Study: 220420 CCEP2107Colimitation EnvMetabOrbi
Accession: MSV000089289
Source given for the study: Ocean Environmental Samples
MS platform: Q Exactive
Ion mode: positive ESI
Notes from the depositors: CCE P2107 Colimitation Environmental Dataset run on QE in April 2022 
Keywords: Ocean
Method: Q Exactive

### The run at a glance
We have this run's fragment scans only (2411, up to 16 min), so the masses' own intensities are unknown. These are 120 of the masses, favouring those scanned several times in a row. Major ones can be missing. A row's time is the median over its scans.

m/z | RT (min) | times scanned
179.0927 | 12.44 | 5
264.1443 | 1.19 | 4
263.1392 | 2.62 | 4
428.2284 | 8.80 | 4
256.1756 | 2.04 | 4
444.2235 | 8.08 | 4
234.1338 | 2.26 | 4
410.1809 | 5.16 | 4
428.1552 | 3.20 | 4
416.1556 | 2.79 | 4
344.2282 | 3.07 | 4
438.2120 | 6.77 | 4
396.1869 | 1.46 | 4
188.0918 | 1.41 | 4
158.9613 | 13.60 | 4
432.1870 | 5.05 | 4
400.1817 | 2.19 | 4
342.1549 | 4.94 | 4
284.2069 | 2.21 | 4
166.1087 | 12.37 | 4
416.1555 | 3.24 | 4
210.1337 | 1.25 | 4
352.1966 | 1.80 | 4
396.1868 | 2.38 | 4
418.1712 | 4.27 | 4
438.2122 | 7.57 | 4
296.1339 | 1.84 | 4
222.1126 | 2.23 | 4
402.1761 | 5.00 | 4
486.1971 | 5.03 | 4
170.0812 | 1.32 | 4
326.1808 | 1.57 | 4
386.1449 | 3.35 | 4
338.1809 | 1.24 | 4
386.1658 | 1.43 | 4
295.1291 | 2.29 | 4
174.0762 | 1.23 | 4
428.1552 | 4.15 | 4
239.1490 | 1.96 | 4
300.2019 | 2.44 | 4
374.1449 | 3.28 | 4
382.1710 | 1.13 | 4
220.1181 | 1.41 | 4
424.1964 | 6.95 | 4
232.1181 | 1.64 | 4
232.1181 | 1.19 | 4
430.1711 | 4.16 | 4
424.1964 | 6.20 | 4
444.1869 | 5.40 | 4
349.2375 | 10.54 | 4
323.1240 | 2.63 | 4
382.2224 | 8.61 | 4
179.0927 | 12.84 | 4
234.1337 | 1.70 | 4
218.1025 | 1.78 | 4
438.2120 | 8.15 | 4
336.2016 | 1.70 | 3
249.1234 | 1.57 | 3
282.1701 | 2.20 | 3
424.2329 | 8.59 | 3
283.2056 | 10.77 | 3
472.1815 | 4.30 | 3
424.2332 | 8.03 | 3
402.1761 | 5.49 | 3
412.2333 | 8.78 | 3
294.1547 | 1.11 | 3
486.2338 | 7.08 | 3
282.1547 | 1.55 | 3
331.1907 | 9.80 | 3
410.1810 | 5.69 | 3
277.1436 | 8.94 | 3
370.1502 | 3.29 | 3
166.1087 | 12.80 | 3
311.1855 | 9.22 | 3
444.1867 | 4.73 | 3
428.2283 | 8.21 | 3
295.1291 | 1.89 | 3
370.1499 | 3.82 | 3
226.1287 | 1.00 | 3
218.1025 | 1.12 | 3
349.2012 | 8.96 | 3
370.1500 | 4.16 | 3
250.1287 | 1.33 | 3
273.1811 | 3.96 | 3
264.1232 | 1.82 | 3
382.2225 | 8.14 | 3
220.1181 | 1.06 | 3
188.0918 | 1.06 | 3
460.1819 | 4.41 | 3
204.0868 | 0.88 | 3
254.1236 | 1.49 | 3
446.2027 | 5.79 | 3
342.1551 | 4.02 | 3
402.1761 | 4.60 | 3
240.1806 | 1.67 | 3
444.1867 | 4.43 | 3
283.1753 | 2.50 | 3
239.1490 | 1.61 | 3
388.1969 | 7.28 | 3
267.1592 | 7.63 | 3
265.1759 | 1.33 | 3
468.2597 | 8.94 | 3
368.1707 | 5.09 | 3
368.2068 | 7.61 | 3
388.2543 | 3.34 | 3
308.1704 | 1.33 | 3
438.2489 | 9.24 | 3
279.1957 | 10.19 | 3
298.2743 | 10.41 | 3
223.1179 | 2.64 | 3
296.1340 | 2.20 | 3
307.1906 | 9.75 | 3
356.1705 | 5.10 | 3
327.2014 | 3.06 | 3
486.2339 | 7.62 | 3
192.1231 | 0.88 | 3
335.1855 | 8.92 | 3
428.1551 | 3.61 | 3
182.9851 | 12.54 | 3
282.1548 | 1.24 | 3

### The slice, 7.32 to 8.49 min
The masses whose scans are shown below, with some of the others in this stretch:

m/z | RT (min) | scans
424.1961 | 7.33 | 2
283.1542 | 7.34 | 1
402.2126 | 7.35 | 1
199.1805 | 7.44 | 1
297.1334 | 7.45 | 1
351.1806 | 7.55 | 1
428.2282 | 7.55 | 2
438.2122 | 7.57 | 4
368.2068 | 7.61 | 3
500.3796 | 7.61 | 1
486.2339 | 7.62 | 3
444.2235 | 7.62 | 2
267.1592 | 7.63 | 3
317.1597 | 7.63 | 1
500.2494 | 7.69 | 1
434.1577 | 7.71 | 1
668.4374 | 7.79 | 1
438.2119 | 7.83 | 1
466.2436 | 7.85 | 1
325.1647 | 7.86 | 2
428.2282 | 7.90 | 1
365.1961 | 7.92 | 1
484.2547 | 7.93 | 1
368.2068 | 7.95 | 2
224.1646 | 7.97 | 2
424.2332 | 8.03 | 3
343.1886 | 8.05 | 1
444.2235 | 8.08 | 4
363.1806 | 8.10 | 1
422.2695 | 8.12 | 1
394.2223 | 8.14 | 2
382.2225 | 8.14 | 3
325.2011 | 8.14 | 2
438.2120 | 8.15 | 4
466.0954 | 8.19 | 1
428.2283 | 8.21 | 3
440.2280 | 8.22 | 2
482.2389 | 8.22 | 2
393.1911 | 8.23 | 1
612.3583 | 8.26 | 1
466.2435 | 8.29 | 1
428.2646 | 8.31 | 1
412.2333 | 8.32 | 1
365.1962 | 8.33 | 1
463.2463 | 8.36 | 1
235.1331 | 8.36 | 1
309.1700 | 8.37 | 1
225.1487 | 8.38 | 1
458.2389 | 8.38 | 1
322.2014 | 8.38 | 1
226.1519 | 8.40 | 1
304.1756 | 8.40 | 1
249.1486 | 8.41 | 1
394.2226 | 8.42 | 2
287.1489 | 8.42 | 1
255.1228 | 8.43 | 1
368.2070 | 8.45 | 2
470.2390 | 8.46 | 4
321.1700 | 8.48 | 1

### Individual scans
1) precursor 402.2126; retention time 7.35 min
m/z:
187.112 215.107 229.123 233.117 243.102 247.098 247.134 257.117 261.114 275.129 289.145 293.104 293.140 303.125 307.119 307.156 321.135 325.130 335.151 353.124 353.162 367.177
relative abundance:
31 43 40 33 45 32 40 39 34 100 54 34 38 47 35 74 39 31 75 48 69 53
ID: Best ion formula, uncertain: C19H32NO8+. This ion alone may not settle the call.

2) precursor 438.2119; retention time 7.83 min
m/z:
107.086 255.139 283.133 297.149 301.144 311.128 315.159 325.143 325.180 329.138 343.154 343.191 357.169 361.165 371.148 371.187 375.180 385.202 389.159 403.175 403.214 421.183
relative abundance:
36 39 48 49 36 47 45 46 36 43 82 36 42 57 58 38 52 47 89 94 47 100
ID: C22H32NO8+; most likely C22H28O8 as [M+NH4]+. No structure assigned. Estimated probability 0.96.
Annotated peaks:
- 403.175: C22H27O7+ loss of H2O + NH3
- 389.159: C21H25O7+
- 375.180: C21H27O6+ loss of CH5NO2
- 371.148: C21H23O6+
- 361.165: C20H25O6+ loss of C2H7NO2
- 357.169: C21H25O5+
- 343.191: C21H27O4+ loss of CH5NO4
- 343.154: C20H23O5+
- 329.138: C19H21O5+
- 325.180: C21H25O3+
- 325.143: C20H21O4+
- 315.159: C19H23O4+
- 311.128: C19H19O4+
- 301.144: C18H21O4+
- 297.149: C19H21O3+
- 255.139: C17H19O2+
- 107.086: C8H11+

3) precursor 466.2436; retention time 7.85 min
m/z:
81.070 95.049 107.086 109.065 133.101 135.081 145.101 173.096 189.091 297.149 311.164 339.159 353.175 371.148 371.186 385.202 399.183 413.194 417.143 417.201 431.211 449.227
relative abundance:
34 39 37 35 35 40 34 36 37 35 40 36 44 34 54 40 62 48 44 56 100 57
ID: Composition C24H36NO8+; not identified further. Estimated probability 1.00.
Annotated peaks:
- 385.202: C23H29O5+
- 371.186: C22H27O5+
- 353.175: C22H25O4+
- 339.159: C21H23O4+
- 189.091: C12H13O2+
- 173.096: C12H13O+
- 145.101: C11H13+
- 135.081: C9H11O+
- 133.101: C10H13+
- 109.065: C7H9O+
- 107.086: C8H11+
- 95.049: C6H7O+
- 81.070: C6H9+

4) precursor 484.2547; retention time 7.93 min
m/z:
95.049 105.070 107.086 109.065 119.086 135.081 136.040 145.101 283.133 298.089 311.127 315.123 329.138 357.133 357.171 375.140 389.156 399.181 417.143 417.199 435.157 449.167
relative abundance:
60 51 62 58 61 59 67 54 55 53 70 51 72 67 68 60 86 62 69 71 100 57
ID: Composition C24H38NO9+; not identified further. Estimated probability 1.00.
Annotated peaks:
- 417.199: C19H31NO9+•
- 399.181: C23H27O6+
- 357.171: C21H25O5+
- 145.101: C11H13+
- 135.081: C9H11O+
- 119.086: C9H11+
- 109.065: C7H9O+
- 107.086: C8H11+
- 105.070: C8H9+
- 95.049: C6H7O+

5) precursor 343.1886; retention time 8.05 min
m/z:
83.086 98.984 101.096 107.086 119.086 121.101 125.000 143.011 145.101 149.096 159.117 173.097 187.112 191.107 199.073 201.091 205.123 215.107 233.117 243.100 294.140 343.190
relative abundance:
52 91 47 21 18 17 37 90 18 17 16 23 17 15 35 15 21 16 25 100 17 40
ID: Tentatively bis(2-butoxyethyl) 2-hydroxyethyl phosphate, CCCCOCCOP(=O)(OCCO)OCCOCCCC or a related isomer (C14H31O7P, [M+H]+). Estimated probability 0.50.
Annotated peaks:
- 343.190: C14H32O7P+ precursor
- 243.100: C8H20O6P+
- 205.123: C13H17O2+
- 199.073: C6H16O5P+
- 191.107: C12H15O2+
- 187.112: C13H15O+
- 173.097: C12H13O+
- 159.117: C12H15+
- 149.096: C10H13O+
- 145.101: C11H13+
- 143.011: C2H8O5P+
- 125.000: C2H6O4P+
- 121.101: C9H13+
- 119.086: C9H11+
- 107.086: C8H11+
- 101.096: C6H13O+
- 98.984: H4O4P+
- 83.086: C6H11+
Possible structures for C14H31O7P [M+H]+ (probability):
- bis(2-butoxyethyl) 2-hydroxyethyl phosphate, CCCCOCCOP(=O)(OCCO)OCCOCCCC 0.18
- not listed 0.82

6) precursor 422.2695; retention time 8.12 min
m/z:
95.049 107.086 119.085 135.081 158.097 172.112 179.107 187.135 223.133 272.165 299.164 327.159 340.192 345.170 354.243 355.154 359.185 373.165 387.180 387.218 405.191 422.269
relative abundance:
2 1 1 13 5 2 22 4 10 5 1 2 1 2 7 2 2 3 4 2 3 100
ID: Ranked ion formulas (unconfirmed): C27H36NO3+ 0.71. Top candidate: [M+H]+ of C27H35NO3. Under C27H36NO3+: peaks explained: 354.243 C23H32NO2+, 340.192 C21H26NO3+, 299.164 C19H23O3+, 272.165 C17H22NO2+, 223.133 C13H19O3+, 179.107 C11H15O2+, 172.112 C12H14N+, 158.097 C11H12N+, 135.081 C9H11O+, 119.085 C9H11+, 107.086 C8H11+, 95.049 C6H7O+. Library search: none.

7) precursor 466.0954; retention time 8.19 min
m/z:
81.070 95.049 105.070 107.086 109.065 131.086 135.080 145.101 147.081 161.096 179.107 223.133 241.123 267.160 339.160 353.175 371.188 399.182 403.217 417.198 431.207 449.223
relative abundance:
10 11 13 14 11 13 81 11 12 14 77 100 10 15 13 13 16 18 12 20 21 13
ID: By mass alone: 145.101 C11H13+, 135.080 C9H11O+, 131.086 C10H11+, 109.065 C7H9O+, 107.086 C8H11+, 105.070 C8H9+, 95.049 C6H7O+, 81.070 C6H9+. Ranked ion formulas (unconfirmed): C16H24N3O9S2+ 0.35; C24H20NO7S+ 0.33; C13H25NO15P+ 0.30. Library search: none.

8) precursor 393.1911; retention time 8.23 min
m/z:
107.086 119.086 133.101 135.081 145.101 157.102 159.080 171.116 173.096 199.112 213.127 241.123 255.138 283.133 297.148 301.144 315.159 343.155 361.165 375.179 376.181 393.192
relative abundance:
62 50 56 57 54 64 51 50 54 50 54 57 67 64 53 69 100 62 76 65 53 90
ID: Composition C21H29O7+; not identified further. Estimated probability 1.00.
Annotated peaks:
- 393.192: C21H29O7+ precursor
- 361.165: C20H25O6+ loss of CH4O
- 343.155: C20H23O5+
- 315.159: C19H23O4+ loss of C2H6O3
- 301.144: C18H21O4+ loss of C3H8O3
- 297.148: C19H21O3+
- 283.133: C18H19O3+
- 255.138: C17H19O2+
- 241.123: C16H17O2+
- 213.127: C15H17O+
- 199.112: C14H15O+
- 173.096: C12H13O+
- 171.116: C13H15+
- 159.080: C11H11O+
- 157.102: C12H13+
- 145.101: C11H13+
- 135.081: C9H11O+
- 133.101: C10H13+
- 119.086: C9H11+
- 107.086: C8H11+

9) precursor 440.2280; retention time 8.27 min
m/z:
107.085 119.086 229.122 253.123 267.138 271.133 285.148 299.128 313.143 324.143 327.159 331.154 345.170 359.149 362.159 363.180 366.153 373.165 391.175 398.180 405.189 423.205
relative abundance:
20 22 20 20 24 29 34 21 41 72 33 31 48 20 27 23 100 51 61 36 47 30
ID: Composition C22H34NO8+; not identified further. Estimated probability 1.00.
Annotated peaks:
- 398.180: C19H28NO8+ loss of C3H6
- 391.175: C21H27O7+
- 373.165: C21H25O6+
- 363.180: C20H27O6+ loss of C2H7NO2
- 362.159: C19H24NO6+
- 359.149: C20H23O6+
- 345.170: C20H25O5+
- 331.154: C19H23O5+
- 327.159: C20H23O4+
- 313.143: C19H21O4+
- 229.122: C15H17O2+
- 119.086: C9H11+
- 107.085: C8H11+

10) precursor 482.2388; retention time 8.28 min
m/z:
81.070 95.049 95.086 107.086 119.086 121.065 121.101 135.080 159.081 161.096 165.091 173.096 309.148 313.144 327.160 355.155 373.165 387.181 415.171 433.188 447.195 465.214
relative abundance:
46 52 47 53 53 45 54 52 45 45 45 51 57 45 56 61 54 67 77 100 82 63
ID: Composition C24H36NO9+; not identified further. This scan alone may not settle the call. Estimated probability 0.97.
Annotated peaks:
- 465.214: C24H33O9+ loss of NH3
- 387.181: C22H27O6+
- 373.165: C21H25O6+
- 355.155: C21H23O5+
- 173.096: C12H13O+
- 165.091: C10H13O2+
- 161.096: C11H13O+
- 159.081: C11H11O+
- 135.080: C9H11O+
- 121.101: C9H13+
- 121.065: C8H9O+
- 119.086: C9H11+
- 107.086: C8H11+
- 95.086: C7H11+
- 95.049: C6H7O+
- 81.070: C6H9+

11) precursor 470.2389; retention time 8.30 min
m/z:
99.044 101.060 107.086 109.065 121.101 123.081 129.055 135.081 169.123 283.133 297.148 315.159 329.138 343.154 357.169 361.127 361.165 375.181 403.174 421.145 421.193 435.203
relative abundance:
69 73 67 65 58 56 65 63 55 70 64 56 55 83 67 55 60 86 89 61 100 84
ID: C23H36NO9+; most likely C23H32O9 as [M+NH4]+. No structure assigned. Estimated probability 0.94.
Annotated peaks:
- 435.203: C23H31O8+ loss of H2O + NH3
- 403.174: C22H27O7+
- 375.181: C21H27O6+
- 361.165: C20H25O6+
- 357.169: C21H25O5+
- 343.154: C20H23O5+
- 169.123: C10H17O2+
- 135.081: C9H11O+
- 129.055: C6H9O3+
- 123.081: C8H11O+
- 121.101: C9H13+
- 109.065: C7H9O+
- 107.086: C8H11+
- 101.060: C5H9O2+
- 99.044: C5H7O2+

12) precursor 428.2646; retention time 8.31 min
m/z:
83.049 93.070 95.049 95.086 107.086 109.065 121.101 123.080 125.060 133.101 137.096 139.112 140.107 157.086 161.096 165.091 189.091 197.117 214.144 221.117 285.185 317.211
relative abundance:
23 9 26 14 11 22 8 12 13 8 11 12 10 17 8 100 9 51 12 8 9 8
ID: C22H38NO7+; most likely C22H37NO7 as [M+H]+. No structure assigned. Estimated probability 0.89.
Annotated peaks:
- 317.211: C20H29O3+
- 285.185: C19H25O2+
- 221.117: C13H17O3+
- 214.144: C11H20NO3+
- 197.117: C11H17O3+
- 189.091: C12H13O2+
- 165.091: C10H13O2+
- 161.096: C11H13O+
- 157.086: C8H13O3+
- 140.107: C8H14NO+
- 139.112: C9H15O+
- 137.096: C9H13O+
- 133.101: C10H13+
- 125.060: C7H9O2+
- 123.080: C8H11O+
- 121.101: C9H13+
- 109.065: C7H9O+
- 107.086: C8H11+
- 95.086: C7H11+
- 95.049: C6H7O+
- 93.070: C7H9+
- 83.049: C5H7O+

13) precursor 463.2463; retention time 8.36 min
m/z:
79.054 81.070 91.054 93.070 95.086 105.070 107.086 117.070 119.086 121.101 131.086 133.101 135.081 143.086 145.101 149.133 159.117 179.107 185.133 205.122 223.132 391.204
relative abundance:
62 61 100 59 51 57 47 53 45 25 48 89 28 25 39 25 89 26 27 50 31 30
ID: Ranked ion formulas (unconfirmed): C22H40O8P+ 0.55; C29H35O5+ 0.30; C27H36NaO5+ 0.09. Top candidate: [M+H]+ of C22H39O8P. Under C22H40O8P+: assigned product ions: 391.204 C22H32O4P+, 223.132 C13H19O3+, 205.122 C13H17O2+, 185.133 C14H17+, 179.107 C11H15O2+, 159.117 C12H15+, 149.133 C11H17+, 145.101 C11H13+, 143.086 C11H11+, 135.081 C9H11O+, 133.101 C10H13+, 131.086 C10H11+, 121.101 C9H13+, 119.086 C9H11+, 117.070 C9H9+, 107.086 C8H11+, 105.070 C8H9+, 95.086 C7H11+, 93.070 C7H9+, 91.054 C7H7+, 81.070 C6H9+, 79.054 C6H7+. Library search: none.

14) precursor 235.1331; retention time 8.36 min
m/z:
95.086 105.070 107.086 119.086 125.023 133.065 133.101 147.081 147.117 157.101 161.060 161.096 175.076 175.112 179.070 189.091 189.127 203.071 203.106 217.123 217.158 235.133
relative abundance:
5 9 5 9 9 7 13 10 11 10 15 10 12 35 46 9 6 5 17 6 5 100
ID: Composition C14H19O3+; not identified further. Estimated probability 1.00.
Annotated peaks:
- 235.133: C14H19O3+ precursor
- 217.123: C14H17O2+ loss of H2O
- 203.106: C13H15O2+ loss of CH4O
- 189.127: C13H17O+ loss of CH2O2
- 189.091: C12H13O2+ loss of C2H6O
- 179.070: C10H11O3+ loss of C4H8
- 175.112: C12H15O+ loss of C2H4O2
- 175.076: C11H11O2+ loss of C3H8O
- 161.096: C11H13O+ loss of C3H6O2
- 161.060: C10H9O2+ loss of C4H10O
- 157.101: C12H13+ loss of C2H6O3
- 147.117: C11H15+ loss of C3H4O3
- 147.081: C10H11O+ loss of C4H8O2
- 133.101: C10H13+
- 133.065: C9H9O+
- 125.023: C6H5O3+
- 119.086: C9H11+
- 107.086: C8H11+
- 105.070: C8H9+
- 95.086: C7H11+

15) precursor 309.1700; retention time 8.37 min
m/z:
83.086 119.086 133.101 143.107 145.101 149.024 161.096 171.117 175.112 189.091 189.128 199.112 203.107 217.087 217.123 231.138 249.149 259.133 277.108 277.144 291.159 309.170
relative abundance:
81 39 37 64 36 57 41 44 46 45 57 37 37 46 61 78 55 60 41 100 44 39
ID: Composition C17H25O5+; not identified further. Estimated probability 0.99.
Annotated peaks:
- 309.170: C17H25O5+ precursor
- 291.159: C17H23O4+ loss of H2O
- 277.144: C16H21O4+ loss of CH4O
- 259.133: C16H19O3+
- 249.149: C15H21O3+ loss of C2H4O2
- 231.138: C15H19O2+ loss of C2H6O3
- 217.123: C14H17O2+ loss of C3H8O3
- 203.107: C13H15O2+
- 199.112: C14H15O+
- 189.128: C13H17O+
- 189.091: C12H13O2+
- 175.112: C12H15O+
- 171.117: C13H15+
- 161.096: C11H13O+
- 149.024: C8H5O3+
- 145.101: C11H13+
- 143.107: C8H15O2+
- 133.101: C10H13+
- 119.086: C9H11+
- 83.086: C6H11+

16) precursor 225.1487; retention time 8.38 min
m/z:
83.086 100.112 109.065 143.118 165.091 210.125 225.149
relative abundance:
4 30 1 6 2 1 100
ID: Composition C13H21O3+; not identified further. This scan alone may not settle the call.

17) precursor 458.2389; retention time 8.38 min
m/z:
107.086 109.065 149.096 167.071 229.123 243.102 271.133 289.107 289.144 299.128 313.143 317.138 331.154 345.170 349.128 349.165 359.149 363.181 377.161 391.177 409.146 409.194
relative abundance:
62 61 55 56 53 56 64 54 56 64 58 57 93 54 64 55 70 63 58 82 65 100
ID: C22H36NO9+; most likely C22H32O9 as [M+NH4]+. No structure assigned. Estimated probability 0.94.
Annotated peaks:
- 391.177: C21H27O7+
- 377.161: C20H25O7+
- 363.181: C20H27O6+
- 359.149: C20H23O6+
- 349.165: C19H25O6+
- 345.170: C20H25O5+
- 331.154: C19H23O5+
- 313.143: C19H21O4+
- 243.102: C15H15O3+
- 229.123: C15H17O2+
- 167.071: C9H11O3+
- 149.096: C10H13O+
- 109.065: C7H9O+
- 107.086: C8H11+

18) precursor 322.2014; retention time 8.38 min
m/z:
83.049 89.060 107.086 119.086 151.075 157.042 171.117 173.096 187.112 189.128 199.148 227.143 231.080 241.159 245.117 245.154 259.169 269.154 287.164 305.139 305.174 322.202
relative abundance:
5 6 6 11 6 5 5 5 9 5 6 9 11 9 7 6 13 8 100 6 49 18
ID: C18H28NO4+; most likely C18H24O4 as [M+NH4]+. No structure assigned. Estimated probability 0.95.
Annotated peaks:
- 322.202: C18H28NO4+ precursor
- 305.174: C18H25O4+ loss of NH3
- 287.164: C18H23O3+ loss of H2O + NH3
- 269.154: C18H21O2+ loss of 2 H2O + NH3
- 259.169: C17H23O2+ loss of CH5NO2
- 245.154: C16H21O2+ loss of C2H7NO2
- 245.117: C15H17O3+
- 241.159: C17H21O+
- 227.143: C16H19O+
- 199.148: C15H19+
- 189.128: C13H17O+
- 187.112: C13H15O+
- 173.096: C12H13O+
- 171.117: C13H15+
- 151.075: C9H11O2+
- 119.086: C9H11+
- 107.086: C8H11+
- 83.049: C5H7O+
Possible structures for C18H24O4 [M+NH4]+ (probability):
- CC1=CC(=O)C(C)(CCC(=O)O)C2C3CC4CC12CC4(C)O3 0.14
- CC(C=CC1(O)C(C)=C(C2CC2)C(=O)CC1(C)C)=CC(=O)O 0.13
- C=CCC1=C(C)C(O)(C=CC(C)=CC(=O)O)C(C)(C)CC1=O 0.06
- CC12CCC34CC3(CC(=O)O)C(=O)CCC4C1(C)CCC2=O 0.06
- not listed 0.61

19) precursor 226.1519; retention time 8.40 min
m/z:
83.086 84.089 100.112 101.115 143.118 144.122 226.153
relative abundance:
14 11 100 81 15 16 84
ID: Composition C13H21O3+; not identified further. The selected precursor is its M+1 isotope peak.

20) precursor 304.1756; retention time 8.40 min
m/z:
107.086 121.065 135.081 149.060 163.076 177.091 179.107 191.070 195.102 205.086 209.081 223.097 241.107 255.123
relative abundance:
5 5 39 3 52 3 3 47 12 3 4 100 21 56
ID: C14H26NO6+; most likely C14H22O6 as [M+NH4]+. No structure assigned. Estimated probability 1.00.
Annotated peaks:
- 255.123: C13H19O5+
- 241.107: C12H17O5+
- 223.097: C12H15O4+
- 195.102: C11H15O3+
- 191.070: C11H11O3+
- 163.076: C10H11O2+
- 135.081: C9H11O+
- 121.065: C8H9O+
- 107.086: C8H11+

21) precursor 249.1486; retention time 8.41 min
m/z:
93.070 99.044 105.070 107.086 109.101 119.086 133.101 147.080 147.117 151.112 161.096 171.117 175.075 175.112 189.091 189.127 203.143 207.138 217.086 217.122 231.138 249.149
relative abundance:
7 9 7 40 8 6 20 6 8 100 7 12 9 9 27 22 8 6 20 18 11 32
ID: Composition C15H21O3+; not identified further. Estimated probability 1.00.
Annotated peaks:
- 249.149: C15H21O3+ precursor
- 231.138: C15H19O2+ loss of H2O
- 217.122: C14H17O2+ loss of CH4O
- 207.138: C13H19O2+ loss of C2H2O
- 203.143: C14H19O+ loss of CH2O2
- 189.127: C13H17O+ loss of C2H4O2
- 189.091: C12H13O2+ loss of C3H8O
- 175.112: C12H15O+ loss of C3H6O2
- 175.075: C11H11O2+ loss of C4H10O
- 171.117: C13H15+ loss of C2H6O3
- 161.096: C11H13O+ loss of C4H8O2
- 151.112: C10H15O+ loss of C5H6O2
- 147.117: C11H15+
- 147.080: C10H11O+
- 133.101: C10H13+
- 119.086: C9H11+
- 109.101: C8H13+
- 107.086: C8H11+
- 105.070: C8H9+
- 99.044: C5H7O2+
- 93.070: C7H9+

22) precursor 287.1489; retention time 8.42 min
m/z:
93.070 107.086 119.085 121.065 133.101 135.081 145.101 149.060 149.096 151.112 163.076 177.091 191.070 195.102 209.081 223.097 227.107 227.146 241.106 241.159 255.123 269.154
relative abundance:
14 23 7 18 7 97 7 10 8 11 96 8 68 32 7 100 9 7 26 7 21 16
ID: Comes out with scan 20, and the two masses fit one molecule, C14H22O6, as [M+NH4]+ there and [M+H]+ here. That would make the ion C14H23O6+.
Annotated peaks:
- 255.123: C13H19O5+ loss of CH4O
- 223.097: C12H15O4+
- 209.081: C11H13O4+
- 195.102: C11H15O3+ loss of C3H8O3
- 191.070: C11H11O3+
- 177.091: C11H13O2+
- 151.112: C10H15O+
- 149.096: C10H13O+
- 149.060: C9H9O2+
- 145.101: C11H13+
- 135.081: C9H11O+
- 133.101: C10H13+
- 121.065: C8H9O+
- 119.085: C9H11+
- 107.086: C8H11+
- 93.070: C7H9+

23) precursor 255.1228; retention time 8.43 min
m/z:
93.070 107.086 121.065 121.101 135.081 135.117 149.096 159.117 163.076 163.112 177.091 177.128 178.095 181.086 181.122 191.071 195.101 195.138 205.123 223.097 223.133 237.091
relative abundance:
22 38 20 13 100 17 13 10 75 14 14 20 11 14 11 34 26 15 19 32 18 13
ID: C13H19O5+; most likely C13H18O5 as [M+H]+. No structure assigned. Estimated probability 0.95.
Annotated peaks:
- 223.097: C12H15O4+ loss of CH4O
- 195.101: C11H15O3+ loss of C2H4O2
- 191.071: C11H11O3+
- 181.122: C11H17O2+ loss of C2H2O3
- 181.086: C10H13O3+ loss of C3H6O2
- 177.128: C12H17O+ loss of CH2O4
- 177.091: C11H13O2+ loss of C2H6O3
- 163.112: C11H15O+ loss of C2H4O4
- 163.076: C10H11O2+ loss of C3H8O3
- 159.117: C12H15+ loss of CH4O5
- 149.096: C10H13O+
- 135.117: C10H15+
- 135.081: C9H11O+
- 121.101: C9H13+
- 121.065: C8H9O+
- 107.086: C8H11+
- 93.070: C7H9+

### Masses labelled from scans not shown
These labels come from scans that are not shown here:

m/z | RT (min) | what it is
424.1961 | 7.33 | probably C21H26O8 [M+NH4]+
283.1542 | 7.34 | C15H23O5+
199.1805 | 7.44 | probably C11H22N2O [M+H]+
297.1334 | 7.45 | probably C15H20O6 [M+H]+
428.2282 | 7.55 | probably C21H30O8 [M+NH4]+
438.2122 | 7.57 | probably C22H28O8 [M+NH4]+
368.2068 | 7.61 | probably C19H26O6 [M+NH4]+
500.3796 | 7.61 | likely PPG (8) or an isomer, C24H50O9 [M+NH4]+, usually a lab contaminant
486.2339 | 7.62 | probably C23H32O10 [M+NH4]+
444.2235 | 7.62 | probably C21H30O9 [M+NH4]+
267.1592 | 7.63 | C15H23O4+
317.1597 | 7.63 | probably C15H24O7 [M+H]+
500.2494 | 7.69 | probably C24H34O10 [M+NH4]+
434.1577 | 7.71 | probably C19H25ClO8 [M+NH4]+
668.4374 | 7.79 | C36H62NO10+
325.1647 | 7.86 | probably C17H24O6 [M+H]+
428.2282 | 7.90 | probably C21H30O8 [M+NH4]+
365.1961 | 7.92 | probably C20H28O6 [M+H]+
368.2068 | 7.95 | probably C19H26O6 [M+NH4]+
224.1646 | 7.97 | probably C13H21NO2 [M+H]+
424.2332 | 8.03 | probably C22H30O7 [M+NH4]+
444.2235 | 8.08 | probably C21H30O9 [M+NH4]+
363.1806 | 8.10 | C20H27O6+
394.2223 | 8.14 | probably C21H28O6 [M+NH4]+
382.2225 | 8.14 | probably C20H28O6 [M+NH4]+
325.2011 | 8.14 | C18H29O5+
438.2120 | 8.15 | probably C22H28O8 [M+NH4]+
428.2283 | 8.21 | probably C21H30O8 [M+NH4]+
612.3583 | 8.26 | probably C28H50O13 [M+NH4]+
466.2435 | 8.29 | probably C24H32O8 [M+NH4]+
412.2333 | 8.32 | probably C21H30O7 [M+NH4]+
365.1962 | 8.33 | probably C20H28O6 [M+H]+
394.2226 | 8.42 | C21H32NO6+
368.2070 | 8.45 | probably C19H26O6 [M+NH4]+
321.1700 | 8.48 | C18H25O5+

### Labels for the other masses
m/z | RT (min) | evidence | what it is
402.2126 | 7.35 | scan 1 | tentatively C19H32NO8+
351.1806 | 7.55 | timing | probably [M+H]+ of the molecule that gives 368.2068 (C19H26O6)
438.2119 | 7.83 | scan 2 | probably C22H28O8 [M+NH4]+
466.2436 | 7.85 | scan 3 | C24H36NO8+
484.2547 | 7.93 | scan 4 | C24H38NO9+
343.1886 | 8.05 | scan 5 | tentatively bis(2-butoxyethyl) 2-hydroxyethyl phosphate or an isomer, C14H31O7P [M+H]+, usually a lab contaminant
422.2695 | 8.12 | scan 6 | unknown
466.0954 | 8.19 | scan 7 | unknown
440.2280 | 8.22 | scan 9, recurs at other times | C22H34NO8+ (perhaps background, or a peak's tail)
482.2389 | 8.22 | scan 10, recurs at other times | probably C24H36NO9+ (perhaps background, or a peak's tail)
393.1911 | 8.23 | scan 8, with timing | probably [M+H-H2O]+ of the molecule that gives 428.2283 (C21H30O8)
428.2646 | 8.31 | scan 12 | probably C22H37NO7 [M+H]+
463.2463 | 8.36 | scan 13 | unknown
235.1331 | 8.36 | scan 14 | C14H19O3+
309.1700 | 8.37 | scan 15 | C17H25O5+
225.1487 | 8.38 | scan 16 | probably C13H21O3+
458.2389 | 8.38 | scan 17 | probably C22H32O9 [M+NH4]+
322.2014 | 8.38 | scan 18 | probably C18H24O4 [M+NH4]+
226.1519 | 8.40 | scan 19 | perhaps an isotope peak of C13H21O3+
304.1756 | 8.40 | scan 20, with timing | probably [M+NH4]+ of the molecule that gives 287.1489 (C14H22O6)
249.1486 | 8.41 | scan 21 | C15H21O3+
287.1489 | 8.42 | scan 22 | probably C14H22O6 [M+H]+
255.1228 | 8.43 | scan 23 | probably C13H18O5 [M+H]+
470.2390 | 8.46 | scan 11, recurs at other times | probably C23H32O9 [M+NH4]+ (perhaps background, or a peak's tail)

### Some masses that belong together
- At 7.61 min, 2 masses probably come from one molecule, C19H26O6: 368.2068 [M+NH4]+ and 351.1806 [M+H]+.
- At 8.21 min, 2 masses probably come from one molecule, C21H30O8: 428.2283 [M+NH4]+ and 393.1911 [M+H-H2O]+.
- At 8.42 min, 2 masses probably come from one molecule, C14H22O6: 287.1489 [M+H]+ and 304.1756 [M+NH4]+.